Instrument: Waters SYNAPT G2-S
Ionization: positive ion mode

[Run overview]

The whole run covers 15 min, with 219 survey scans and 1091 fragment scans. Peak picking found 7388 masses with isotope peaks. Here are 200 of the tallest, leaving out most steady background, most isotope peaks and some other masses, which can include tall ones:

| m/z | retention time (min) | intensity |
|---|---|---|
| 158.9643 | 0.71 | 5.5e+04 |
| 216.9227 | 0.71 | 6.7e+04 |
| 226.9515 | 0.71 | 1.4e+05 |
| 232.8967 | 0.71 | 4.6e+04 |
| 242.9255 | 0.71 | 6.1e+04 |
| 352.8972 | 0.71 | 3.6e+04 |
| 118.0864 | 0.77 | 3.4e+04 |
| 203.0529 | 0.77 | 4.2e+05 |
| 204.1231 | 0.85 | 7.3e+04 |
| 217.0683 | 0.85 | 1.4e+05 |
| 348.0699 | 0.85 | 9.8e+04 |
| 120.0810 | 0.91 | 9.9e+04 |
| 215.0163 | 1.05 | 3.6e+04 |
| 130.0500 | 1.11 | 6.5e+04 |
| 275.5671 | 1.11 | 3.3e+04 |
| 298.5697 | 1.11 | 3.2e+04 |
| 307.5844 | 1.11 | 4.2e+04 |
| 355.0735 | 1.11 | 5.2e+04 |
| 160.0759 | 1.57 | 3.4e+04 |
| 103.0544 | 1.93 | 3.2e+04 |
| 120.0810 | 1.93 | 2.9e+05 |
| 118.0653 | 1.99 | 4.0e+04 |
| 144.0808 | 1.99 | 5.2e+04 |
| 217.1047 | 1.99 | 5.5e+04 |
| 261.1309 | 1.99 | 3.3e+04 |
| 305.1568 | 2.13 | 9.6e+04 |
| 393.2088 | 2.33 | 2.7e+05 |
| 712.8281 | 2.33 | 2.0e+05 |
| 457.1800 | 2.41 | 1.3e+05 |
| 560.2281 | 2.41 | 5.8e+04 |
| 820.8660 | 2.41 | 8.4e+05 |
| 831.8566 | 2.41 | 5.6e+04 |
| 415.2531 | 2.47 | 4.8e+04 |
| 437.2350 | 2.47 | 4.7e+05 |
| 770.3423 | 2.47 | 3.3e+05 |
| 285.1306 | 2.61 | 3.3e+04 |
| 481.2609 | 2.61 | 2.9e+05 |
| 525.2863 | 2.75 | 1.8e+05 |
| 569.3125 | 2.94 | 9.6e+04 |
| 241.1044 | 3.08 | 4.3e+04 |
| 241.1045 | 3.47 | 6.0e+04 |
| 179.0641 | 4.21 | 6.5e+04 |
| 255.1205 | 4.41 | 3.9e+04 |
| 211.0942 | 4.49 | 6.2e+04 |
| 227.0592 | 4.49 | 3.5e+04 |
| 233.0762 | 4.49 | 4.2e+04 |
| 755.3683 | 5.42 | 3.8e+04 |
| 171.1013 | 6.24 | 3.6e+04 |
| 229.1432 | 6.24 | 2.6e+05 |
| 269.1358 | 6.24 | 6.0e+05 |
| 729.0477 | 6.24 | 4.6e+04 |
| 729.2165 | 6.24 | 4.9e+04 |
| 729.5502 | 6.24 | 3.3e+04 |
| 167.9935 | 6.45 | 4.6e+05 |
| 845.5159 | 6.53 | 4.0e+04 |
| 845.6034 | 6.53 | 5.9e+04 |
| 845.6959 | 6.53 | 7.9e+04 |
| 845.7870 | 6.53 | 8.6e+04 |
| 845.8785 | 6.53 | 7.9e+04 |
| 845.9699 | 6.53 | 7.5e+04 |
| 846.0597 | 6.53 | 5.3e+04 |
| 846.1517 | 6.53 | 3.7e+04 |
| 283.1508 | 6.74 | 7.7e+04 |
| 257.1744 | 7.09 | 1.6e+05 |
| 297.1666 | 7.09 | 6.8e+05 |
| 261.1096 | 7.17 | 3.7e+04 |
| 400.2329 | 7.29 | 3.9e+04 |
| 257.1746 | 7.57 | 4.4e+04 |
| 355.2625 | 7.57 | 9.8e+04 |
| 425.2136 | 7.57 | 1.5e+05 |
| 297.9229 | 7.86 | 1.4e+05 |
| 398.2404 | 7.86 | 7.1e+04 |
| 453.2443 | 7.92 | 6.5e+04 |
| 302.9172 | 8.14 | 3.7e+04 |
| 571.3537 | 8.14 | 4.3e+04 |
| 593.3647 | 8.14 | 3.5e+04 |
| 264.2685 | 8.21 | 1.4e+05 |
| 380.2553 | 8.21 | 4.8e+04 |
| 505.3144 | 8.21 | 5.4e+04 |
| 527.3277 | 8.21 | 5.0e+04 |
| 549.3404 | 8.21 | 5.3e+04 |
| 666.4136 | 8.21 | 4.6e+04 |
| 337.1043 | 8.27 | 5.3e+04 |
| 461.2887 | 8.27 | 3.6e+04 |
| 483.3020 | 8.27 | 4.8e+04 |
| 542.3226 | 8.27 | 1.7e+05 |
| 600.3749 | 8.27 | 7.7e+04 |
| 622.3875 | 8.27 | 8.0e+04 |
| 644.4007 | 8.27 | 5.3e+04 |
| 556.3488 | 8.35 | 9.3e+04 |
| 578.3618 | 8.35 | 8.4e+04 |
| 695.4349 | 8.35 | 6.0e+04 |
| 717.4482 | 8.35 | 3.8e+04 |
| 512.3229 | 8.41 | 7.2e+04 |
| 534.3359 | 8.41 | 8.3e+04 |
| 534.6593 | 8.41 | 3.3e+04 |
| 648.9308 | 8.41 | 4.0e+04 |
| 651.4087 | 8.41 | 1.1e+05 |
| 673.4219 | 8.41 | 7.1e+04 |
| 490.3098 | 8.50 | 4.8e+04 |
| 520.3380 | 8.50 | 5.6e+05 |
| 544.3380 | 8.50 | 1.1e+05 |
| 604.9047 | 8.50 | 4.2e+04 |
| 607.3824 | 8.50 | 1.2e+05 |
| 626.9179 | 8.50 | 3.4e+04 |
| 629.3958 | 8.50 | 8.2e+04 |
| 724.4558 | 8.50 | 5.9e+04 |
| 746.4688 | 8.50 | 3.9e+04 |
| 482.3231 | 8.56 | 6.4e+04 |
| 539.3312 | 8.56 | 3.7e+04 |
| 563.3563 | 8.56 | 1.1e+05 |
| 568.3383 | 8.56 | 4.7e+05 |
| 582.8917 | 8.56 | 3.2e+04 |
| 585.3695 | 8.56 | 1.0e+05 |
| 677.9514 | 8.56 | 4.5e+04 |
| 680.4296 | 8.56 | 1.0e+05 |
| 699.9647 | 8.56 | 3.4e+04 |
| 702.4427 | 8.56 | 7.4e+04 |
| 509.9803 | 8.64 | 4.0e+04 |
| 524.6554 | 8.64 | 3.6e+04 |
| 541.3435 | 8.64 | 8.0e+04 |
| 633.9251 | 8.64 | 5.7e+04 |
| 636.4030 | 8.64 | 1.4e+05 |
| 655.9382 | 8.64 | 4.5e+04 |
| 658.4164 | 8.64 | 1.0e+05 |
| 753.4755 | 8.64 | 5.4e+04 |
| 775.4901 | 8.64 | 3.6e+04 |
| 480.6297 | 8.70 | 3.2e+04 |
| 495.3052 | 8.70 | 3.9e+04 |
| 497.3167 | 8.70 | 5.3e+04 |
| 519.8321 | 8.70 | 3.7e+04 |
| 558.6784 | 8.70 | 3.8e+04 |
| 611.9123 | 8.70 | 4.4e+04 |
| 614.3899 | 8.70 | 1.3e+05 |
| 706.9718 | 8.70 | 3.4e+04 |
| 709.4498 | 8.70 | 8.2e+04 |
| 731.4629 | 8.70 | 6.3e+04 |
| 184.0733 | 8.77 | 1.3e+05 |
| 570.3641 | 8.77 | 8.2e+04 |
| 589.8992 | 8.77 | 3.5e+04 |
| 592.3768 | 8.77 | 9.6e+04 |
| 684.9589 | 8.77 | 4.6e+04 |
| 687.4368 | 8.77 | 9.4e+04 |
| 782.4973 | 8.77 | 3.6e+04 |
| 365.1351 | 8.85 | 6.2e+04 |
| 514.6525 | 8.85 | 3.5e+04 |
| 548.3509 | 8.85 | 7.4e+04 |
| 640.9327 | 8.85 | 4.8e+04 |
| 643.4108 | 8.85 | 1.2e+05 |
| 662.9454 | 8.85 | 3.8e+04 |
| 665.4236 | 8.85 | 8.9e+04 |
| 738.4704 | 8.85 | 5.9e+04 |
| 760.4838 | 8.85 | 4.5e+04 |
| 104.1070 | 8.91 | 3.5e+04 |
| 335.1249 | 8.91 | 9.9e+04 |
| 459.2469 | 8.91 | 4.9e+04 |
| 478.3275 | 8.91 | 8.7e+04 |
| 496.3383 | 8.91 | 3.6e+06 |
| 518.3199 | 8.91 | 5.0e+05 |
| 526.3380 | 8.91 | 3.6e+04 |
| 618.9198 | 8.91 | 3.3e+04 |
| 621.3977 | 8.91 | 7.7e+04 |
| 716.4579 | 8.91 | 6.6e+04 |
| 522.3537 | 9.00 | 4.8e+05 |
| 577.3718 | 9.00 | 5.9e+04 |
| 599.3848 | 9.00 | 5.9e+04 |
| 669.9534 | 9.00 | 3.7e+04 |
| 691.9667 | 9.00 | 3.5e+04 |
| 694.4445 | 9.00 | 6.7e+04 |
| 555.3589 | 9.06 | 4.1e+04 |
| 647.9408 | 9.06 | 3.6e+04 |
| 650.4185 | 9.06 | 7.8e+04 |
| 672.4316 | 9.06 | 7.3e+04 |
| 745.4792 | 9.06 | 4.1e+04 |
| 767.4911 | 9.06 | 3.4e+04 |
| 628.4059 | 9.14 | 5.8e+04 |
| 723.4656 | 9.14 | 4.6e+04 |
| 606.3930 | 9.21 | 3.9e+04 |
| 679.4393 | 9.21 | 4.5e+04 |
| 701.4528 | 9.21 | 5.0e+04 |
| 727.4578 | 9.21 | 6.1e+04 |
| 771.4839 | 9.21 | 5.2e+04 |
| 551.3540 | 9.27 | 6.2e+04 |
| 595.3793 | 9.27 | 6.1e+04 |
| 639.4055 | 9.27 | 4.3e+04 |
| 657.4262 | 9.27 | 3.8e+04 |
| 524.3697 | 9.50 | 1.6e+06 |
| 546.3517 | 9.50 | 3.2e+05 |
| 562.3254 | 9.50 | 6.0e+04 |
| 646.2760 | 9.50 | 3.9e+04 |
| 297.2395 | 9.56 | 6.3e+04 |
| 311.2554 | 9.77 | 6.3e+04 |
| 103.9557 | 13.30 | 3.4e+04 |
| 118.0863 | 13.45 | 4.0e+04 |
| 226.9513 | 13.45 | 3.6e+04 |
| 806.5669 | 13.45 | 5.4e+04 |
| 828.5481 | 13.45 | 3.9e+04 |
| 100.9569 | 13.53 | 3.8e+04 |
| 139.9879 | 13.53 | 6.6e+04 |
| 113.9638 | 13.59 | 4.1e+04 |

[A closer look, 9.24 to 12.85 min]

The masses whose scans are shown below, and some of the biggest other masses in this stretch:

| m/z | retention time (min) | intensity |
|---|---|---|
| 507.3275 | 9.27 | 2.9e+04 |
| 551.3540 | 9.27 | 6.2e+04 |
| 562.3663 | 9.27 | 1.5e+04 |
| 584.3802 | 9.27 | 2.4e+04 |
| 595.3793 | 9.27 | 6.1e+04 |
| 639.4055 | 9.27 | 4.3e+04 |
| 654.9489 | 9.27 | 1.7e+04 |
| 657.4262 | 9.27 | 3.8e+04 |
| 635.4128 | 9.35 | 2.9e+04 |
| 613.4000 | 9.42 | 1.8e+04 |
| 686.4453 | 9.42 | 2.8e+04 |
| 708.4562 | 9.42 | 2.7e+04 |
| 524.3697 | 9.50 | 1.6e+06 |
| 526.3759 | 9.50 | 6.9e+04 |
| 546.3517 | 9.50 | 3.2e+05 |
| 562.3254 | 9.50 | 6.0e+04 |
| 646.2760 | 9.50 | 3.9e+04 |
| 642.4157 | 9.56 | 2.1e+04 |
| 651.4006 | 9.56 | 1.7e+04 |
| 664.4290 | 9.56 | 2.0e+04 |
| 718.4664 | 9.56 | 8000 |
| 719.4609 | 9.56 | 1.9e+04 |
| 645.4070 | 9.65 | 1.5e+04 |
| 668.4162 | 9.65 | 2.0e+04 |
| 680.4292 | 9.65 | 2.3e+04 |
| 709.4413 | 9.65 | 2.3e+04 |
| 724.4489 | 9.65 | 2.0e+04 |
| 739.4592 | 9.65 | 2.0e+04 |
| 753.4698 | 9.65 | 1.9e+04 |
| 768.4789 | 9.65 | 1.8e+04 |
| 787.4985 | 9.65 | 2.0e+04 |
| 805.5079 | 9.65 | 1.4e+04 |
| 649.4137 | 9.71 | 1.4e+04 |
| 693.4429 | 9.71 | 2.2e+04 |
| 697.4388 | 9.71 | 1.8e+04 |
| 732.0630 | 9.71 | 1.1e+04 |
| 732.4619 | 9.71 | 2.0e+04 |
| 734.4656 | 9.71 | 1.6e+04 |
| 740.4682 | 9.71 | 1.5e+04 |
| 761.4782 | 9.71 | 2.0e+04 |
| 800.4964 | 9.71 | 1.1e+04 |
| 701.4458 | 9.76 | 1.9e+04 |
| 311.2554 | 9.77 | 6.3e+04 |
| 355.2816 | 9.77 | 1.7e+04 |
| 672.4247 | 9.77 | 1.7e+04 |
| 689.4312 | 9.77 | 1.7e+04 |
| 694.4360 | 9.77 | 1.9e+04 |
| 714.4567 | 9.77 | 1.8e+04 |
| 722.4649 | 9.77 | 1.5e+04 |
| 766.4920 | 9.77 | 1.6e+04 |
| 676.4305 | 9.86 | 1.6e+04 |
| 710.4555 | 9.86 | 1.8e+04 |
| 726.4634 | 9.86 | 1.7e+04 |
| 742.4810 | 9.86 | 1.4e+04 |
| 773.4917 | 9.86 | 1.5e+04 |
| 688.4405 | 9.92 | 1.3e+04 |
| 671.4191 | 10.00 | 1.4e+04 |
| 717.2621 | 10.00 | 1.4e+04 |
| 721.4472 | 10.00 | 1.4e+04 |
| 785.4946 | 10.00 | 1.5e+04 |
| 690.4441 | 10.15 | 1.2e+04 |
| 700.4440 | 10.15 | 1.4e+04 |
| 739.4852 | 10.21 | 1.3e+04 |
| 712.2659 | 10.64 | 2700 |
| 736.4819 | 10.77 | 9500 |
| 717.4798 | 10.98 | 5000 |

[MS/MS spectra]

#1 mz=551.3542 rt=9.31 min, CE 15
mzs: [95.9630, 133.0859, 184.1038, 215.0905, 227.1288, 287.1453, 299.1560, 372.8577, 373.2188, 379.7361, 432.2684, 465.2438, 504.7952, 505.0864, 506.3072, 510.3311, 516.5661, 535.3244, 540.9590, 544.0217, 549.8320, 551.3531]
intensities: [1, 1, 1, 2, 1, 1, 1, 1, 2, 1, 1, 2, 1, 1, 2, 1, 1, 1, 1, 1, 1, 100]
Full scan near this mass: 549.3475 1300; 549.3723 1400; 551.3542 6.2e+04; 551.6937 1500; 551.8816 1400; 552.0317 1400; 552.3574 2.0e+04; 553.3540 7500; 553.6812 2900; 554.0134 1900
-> Best ion formula, uncertain: C29H52NaO8+. A better scan would help confirm this.

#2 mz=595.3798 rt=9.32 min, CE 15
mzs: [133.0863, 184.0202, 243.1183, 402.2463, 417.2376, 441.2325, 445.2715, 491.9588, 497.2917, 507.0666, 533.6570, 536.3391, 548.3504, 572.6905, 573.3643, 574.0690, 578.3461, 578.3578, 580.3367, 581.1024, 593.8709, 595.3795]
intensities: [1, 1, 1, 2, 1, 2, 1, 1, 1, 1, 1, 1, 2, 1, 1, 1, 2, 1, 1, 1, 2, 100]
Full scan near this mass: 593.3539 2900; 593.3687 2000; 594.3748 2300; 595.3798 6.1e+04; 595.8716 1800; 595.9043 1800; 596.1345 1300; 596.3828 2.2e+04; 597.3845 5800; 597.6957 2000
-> Best ion formula, uncertain: C31H56NaO9+. A better scan would help confirm this.

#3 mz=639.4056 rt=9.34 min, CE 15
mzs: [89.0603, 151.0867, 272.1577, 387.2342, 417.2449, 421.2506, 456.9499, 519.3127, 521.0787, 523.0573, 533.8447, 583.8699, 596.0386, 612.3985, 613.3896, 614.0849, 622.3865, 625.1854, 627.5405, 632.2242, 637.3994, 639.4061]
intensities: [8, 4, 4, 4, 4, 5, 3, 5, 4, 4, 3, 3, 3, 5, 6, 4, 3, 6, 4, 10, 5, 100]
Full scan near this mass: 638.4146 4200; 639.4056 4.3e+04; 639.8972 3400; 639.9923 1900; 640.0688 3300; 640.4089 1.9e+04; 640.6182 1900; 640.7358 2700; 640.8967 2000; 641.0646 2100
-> Best ion formula, uncertain: C33H60NaO10+. A better scan would help confirm this. The spectrum may be mixed.

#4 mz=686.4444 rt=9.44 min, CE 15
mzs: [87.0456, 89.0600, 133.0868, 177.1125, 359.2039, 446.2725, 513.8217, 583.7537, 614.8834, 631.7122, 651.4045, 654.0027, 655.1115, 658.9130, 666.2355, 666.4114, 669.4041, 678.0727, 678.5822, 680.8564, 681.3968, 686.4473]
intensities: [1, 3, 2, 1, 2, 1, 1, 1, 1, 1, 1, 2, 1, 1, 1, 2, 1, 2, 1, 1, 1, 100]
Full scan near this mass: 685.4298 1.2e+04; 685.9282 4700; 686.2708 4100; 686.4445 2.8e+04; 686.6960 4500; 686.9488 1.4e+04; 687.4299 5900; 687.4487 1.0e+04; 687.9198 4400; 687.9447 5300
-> Best ion formula, uncertain: C36H64NO11+. The call may need more than this one scan. The spectrum may be mixed.

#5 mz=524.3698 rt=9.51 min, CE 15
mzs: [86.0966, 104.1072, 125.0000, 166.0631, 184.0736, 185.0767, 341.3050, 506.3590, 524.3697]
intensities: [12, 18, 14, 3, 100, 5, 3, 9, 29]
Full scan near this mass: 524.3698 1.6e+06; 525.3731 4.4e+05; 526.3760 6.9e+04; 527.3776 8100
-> LPC 18:0, C26H54NO7P, [M+H]+; lysophosphatidylcholine by its class-specific fragments.
Peak formulas, by exact mass: 86.0966 C5H12N+ | 104.1072 C5H14NO+ | 125.0000 C2H6O4P+ | 184.0736 C5H15NO4P+ | 506.3590 C26H53NO6P+ loss of H2O | 524.3697 C26H55NO7P+ (precursor)

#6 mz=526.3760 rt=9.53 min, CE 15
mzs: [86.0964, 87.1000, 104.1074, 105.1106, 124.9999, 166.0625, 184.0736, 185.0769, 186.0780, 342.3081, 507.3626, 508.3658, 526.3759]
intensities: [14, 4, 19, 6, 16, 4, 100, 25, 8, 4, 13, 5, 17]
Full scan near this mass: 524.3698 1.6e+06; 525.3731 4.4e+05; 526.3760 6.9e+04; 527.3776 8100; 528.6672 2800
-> Ion formula C26H55NO7P+; adduct and structure open. What was isolated is the M+2 isotope of that ion. (p = 0.92)

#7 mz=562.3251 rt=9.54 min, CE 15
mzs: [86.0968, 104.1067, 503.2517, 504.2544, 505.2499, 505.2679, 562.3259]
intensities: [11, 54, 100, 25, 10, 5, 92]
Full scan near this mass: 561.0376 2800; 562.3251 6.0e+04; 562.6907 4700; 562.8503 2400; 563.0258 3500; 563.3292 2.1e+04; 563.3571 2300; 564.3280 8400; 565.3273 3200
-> Elutes with scan 5, and the two masses fit one molecule, C26H54NO7P, as [M+H]+ there and [M+K]+ here. Probably LPC 18:0, C26H54NO7P, as [M+K]+. (p = 0.71).
Peak formulas, by exact mass: 86.0968 C5H12N+ | 104.1067 C5H14NO+ | 503.2517 C23H45KO7P+ loss of C3H9N | 505.2679 C23H47KO7P+ loss of C3H7N | 562.3259 C26H54KNO7P+ (precursor)

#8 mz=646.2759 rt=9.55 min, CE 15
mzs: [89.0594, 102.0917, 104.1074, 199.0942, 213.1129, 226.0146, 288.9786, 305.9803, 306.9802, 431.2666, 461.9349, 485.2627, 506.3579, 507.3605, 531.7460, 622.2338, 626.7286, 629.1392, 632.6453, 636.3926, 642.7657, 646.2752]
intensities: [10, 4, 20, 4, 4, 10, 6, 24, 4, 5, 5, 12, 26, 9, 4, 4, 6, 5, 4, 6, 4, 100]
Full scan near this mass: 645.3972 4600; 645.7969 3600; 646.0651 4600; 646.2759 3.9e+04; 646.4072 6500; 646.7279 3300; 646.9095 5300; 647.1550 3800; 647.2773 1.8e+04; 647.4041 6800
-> Unassigned. The spectrum may be mixed.

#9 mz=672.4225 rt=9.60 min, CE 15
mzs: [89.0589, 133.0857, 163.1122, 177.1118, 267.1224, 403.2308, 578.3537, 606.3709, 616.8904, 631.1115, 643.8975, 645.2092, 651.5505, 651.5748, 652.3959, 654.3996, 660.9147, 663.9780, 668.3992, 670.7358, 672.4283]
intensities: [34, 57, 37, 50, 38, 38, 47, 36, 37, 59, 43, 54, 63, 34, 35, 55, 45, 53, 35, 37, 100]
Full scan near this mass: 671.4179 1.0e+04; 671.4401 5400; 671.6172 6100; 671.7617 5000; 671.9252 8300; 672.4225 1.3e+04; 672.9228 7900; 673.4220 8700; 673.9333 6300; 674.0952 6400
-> Ion formula C33H64NNaO9P+; adduct and structure open. A better scan would help confirm this. The spectrum may be mixed.

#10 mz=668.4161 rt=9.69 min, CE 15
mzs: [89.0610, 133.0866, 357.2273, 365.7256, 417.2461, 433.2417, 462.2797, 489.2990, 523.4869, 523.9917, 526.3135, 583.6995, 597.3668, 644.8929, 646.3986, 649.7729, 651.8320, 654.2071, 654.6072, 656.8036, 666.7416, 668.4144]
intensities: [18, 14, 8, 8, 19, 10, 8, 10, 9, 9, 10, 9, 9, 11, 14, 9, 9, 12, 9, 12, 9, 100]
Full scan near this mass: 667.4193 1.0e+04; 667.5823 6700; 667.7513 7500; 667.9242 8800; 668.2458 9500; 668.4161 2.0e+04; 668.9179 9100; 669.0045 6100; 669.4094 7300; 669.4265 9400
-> Likely multiply charged ion. This ion alone may not settle the call. (p = 0.90) The spectrum may be mixed.

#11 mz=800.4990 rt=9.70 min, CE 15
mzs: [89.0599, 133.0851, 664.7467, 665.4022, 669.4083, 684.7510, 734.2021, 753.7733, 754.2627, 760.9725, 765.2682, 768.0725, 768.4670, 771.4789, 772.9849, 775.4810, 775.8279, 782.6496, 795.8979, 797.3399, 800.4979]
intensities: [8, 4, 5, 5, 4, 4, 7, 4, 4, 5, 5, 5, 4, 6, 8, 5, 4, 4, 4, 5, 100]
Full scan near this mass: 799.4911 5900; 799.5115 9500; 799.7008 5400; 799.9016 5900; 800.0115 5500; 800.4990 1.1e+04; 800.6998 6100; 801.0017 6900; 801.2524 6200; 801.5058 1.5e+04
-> Likely multiply charged ion. This ion alone may not settle the call. (p = 0.90) The spectrum may be mixed.

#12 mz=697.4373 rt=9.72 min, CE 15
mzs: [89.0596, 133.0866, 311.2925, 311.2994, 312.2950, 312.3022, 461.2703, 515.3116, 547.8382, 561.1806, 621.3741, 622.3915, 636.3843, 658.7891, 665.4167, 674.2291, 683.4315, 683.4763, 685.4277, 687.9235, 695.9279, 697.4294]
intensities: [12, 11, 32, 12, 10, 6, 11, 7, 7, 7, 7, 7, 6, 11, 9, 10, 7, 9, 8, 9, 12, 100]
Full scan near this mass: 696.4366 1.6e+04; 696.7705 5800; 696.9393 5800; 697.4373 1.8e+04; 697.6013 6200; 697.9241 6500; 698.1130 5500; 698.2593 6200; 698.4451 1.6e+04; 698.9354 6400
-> Unassigned. The spectrum may be mixed.

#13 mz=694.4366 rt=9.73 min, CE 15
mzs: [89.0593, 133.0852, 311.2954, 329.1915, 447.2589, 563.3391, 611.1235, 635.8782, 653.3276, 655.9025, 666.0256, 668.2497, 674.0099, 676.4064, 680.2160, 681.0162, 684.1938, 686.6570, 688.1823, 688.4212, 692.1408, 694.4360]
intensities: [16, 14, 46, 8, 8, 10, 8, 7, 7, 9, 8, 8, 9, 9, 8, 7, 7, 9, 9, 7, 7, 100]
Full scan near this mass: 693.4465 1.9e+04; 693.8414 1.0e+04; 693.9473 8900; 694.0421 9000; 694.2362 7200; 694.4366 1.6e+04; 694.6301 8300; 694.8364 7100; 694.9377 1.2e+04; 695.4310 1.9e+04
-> Likely multiply charged ion. This ion alone may not settle the call. (p = 0.90) The spectrum may be mixed.

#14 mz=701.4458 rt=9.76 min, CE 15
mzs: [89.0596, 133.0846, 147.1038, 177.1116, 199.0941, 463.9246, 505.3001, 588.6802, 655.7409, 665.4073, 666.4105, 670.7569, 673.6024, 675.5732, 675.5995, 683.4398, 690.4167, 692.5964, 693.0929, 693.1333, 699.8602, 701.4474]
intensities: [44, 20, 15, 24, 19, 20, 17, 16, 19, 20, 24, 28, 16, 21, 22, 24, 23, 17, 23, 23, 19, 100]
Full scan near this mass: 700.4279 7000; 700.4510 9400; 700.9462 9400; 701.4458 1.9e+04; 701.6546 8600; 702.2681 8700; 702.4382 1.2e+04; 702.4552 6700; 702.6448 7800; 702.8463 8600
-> Likely multiply charged ion. This ion alone may not settle the call. (p = 0.90) The spectrum may be mixed.

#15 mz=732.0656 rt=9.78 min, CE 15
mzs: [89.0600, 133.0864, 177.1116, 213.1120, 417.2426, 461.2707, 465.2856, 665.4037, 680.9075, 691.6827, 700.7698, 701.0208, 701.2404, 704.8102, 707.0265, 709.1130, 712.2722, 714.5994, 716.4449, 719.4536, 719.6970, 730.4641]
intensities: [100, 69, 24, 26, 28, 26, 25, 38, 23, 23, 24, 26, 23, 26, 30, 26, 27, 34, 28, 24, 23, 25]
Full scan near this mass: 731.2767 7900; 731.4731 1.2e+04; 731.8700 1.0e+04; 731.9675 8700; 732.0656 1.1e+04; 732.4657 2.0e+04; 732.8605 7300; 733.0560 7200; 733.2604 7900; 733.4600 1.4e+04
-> No annotation. The spectrum may be mixed.

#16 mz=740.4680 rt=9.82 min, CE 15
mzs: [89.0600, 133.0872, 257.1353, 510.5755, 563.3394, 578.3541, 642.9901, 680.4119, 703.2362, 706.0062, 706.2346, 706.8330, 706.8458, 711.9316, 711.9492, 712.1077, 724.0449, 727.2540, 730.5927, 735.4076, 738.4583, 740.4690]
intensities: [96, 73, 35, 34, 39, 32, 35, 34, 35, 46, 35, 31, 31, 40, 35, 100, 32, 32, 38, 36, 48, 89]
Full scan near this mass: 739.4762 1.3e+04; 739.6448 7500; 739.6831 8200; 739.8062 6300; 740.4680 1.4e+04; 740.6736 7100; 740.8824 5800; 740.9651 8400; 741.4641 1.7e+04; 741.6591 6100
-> Likely multiply charged ion. This ion alone may not settle the call. (p = 0.90) The spectrum may be mixed.

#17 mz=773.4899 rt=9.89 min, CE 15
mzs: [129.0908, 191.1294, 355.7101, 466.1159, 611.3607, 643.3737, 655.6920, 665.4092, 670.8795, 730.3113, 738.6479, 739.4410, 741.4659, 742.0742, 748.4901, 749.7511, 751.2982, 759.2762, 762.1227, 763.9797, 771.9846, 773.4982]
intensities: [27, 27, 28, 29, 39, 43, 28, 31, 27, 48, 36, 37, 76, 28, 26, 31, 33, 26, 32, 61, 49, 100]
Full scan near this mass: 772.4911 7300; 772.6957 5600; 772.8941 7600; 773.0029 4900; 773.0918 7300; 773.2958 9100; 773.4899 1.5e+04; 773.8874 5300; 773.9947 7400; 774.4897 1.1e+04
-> Likely multiply charged ion. This ion alone may not settle the call. (p = 0.90) The spectrum may be mixed.

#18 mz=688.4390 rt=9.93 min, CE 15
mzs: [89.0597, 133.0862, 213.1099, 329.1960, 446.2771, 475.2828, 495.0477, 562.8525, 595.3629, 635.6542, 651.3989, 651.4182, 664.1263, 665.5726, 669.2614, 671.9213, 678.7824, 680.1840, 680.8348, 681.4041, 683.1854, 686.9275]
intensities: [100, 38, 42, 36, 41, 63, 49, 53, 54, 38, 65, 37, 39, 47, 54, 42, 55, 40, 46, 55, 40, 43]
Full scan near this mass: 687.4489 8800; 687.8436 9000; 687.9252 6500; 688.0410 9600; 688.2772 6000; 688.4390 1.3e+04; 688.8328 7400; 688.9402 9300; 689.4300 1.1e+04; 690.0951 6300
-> Likely multiply charged ion. This ion alone may not settle the call. (p = 0.90) The spectrum may be mixed.

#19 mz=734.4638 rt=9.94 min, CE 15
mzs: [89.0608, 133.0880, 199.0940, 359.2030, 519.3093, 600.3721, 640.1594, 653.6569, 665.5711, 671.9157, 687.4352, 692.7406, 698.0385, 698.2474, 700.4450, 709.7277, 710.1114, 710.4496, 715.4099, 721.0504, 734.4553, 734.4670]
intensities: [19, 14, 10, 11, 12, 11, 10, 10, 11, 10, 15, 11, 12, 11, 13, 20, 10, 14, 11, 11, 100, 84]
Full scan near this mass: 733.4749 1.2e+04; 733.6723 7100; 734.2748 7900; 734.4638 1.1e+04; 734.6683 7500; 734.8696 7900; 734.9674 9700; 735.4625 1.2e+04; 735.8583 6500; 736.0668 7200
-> Likely multiply charged ion. This ion alone may not settle the call. (p = 0.90) The spectrum may be mixed.

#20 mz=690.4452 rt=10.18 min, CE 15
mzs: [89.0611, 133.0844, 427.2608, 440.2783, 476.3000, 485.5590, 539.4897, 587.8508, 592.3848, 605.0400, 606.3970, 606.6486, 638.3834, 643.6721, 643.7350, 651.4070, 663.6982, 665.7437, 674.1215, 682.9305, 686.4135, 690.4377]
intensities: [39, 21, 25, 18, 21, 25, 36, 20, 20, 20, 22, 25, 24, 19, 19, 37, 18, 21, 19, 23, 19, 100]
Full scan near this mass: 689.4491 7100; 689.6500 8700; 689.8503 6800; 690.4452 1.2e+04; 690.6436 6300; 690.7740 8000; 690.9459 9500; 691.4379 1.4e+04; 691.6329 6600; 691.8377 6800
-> Likely multiply charged ion. This ion alone may not settle the call. (p = 0.90) The spectrum may be mixed.

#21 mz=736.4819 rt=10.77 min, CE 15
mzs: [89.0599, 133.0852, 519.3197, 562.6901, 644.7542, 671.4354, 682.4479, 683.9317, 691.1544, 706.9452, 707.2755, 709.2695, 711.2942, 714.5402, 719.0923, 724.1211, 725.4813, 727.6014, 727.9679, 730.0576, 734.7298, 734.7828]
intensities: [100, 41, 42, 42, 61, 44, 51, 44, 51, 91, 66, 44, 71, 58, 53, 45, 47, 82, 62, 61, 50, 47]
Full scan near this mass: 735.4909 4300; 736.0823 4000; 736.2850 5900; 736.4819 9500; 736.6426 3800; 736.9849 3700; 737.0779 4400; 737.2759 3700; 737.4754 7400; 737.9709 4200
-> Best ion formula, uncertain: C37H70NO13+. The spectrum may be mixed.

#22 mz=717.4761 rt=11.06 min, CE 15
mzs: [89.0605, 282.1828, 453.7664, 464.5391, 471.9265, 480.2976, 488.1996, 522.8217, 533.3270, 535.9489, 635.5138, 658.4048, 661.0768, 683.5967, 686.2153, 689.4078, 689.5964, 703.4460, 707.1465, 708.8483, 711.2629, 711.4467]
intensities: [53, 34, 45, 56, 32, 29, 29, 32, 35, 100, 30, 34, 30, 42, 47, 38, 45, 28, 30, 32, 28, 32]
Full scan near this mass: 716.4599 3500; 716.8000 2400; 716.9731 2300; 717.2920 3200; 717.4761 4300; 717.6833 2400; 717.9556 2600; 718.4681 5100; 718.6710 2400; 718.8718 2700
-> Precursor loses C3H9N to 658.4048. The spectrum may be mixed.

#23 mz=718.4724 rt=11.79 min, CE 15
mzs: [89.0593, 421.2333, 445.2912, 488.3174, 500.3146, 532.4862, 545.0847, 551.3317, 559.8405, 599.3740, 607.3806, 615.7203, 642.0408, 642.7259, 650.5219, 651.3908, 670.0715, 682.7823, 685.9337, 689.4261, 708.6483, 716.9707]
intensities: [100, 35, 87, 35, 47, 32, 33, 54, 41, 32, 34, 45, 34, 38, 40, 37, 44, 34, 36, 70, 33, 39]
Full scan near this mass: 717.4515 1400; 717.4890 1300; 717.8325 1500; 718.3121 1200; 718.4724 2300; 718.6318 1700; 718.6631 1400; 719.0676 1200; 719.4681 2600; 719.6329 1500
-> Best ion formula, uncertain: C37H68NO12+. The spectrum may be mixed.

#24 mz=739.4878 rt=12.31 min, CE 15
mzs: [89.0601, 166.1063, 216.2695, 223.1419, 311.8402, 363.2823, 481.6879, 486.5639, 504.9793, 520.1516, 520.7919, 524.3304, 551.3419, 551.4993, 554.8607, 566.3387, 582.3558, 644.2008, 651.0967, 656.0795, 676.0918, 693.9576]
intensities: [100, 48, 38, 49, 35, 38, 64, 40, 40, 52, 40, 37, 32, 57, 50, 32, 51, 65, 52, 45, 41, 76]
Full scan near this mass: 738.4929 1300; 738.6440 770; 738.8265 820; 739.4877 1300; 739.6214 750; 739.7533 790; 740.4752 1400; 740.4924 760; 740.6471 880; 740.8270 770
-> Unknown. The spectrum may be mixed.

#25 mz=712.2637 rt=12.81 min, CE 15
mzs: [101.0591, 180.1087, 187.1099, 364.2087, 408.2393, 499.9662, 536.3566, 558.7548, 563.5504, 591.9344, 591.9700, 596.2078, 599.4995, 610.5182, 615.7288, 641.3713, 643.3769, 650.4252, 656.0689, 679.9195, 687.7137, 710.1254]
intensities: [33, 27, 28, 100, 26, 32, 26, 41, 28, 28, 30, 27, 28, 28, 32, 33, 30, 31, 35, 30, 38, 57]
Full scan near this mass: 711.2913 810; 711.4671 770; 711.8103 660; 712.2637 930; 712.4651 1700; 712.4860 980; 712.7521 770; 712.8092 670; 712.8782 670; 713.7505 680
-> Unknown. The spectrum may be mixed.

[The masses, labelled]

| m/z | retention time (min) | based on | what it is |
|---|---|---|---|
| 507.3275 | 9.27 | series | probably an ethoxylated polymer, in a series with steps of C2H4O |
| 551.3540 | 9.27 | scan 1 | tentatively C29H52NaO8+, in a PEG-type series, so probably a contaminant |
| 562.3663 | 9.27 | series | probably an ethoxylated polymer, in a series with steps of C2H4O |
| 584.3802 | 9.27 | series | probably an ethoxylated polymer, in a series with steps of C2H4O |
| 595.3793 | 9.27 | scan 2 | tentatively C31H56NaO9+, in a PEG-type series, so probably a contaminant |
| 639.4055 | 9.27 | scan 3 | tentatively C33H60NaO10+ (the spectrum may be mixed), in a PEG-type series, so probably a contaminant |
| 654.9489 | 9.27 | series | probably an ethoxylated polymer, in a series with steps of C2H4O |
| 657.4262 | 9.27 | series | probably an ethoxylated polymer, in a series with steps of C2H4O |
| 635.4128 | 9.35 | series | probably an ethoxylated polymer, in a series with steps of C2H4O |
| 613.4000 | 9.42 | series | probably an ethoxylated polymer, in a series with steps of C2H4O |
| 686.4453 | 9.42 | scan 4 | tentatively C36H64NO11+ (the spectrum may be mixed), in a PEG-type series, so probably a contaminant |
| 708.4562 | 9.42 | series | probably an ethoxylated polymer, in a series with steps of C2H4O |
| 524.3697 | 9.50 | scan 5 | LPC 18:0, C26H54NO7P [M+H]+ |
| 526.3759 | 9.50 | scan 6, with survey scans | probably an isotope peak of 524.3697 |
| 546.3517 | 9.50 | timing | probably [M+Na]+ of the molecule that gives 524.3697 (LPC 18:0) |
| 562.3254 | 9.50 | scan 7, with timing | probably [M+K]+ of the molecule that gives 524.3697 (LPC 18:0) |
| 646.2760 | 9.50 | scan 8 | unassigned |
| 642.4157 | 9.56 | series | probably an ethoxylated polymer, in a series with steps of C2H4O |
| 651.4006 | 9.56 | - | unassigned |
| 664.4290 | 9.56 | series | probably an ethoxylated polymer, in a series with steps of C2H4O |
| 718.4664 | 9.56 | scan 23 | tentatively C37H68NO12+ (the spectrum may be mixed) |
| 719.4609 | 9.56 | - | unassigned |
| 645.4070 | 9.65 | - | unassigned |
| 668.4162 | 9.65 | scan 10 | probably a multiply charged ion |
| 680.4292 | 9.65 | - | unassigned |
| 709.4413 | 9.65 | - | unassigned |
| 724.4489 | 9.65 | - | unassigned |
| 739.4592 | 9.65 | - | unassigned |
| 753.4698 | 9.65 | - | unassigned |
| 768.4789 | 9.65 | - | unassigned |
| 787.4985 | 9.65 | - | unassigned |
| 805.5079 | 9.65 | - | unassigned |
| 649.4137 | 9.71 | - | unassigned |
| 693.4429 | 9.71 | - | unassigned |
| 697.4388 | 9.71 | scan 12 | unassigned |
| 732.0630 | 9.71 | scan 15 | unassigned |
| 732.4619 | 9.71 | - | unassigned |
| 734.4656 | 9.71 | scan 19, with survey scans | probably an isotope peak of 732.4619 |
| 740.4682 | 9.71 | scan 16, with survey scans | probably an isotope peak of 738.4644 |
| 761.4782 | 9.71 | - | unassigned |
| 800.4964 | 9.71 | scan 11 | probably a multiply charged ion |
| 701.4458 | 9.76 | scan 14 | probably a multiply charged ion |
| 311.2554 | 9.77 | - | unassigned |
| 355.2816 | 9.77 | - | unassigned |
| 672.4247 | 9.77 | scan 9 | probably C33H64NNaO9P+ (the spectrum may be mixed) |
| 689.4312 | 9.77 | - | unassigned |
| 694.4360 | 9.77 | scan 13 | probably a multiply charged ion |
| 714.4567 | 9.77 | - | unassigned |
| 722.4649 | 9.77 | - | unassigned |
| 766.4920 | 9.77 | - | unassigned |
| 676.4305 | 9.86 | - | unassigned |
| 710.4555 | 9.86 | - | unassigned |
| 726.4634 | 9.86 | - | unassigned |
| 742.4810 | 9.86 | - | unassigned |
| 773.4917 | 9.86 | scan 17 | probably a multiply charged ion |
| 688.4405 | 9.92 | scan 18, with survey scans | probably an isotope peak of 687.9320 |
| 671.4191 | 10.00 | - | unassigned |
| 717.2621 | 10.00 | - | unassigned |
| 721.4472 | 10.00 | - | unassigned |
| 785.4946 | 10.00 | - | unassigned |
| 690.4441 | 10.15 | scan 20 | probably a multiply charged ion |
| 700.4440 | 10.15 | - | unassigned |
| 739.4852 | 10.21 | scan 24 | unassigned |
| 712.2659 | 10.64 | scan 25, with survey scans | probably an isotope peak of 711.2529 |
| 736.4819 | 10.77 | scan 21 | tentatively C37H70NO13+ (the spectrum may be mixed) |
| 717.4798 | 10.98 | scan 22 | unassigned |

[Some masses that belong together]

- At 9.50 min, 3 masses probably come from one molecule, LPC 18:0 (C26H54NO7P): 524.3697 [M+H]+, 546.3517 [M+Na]+ and 562.3254 [M+K]+.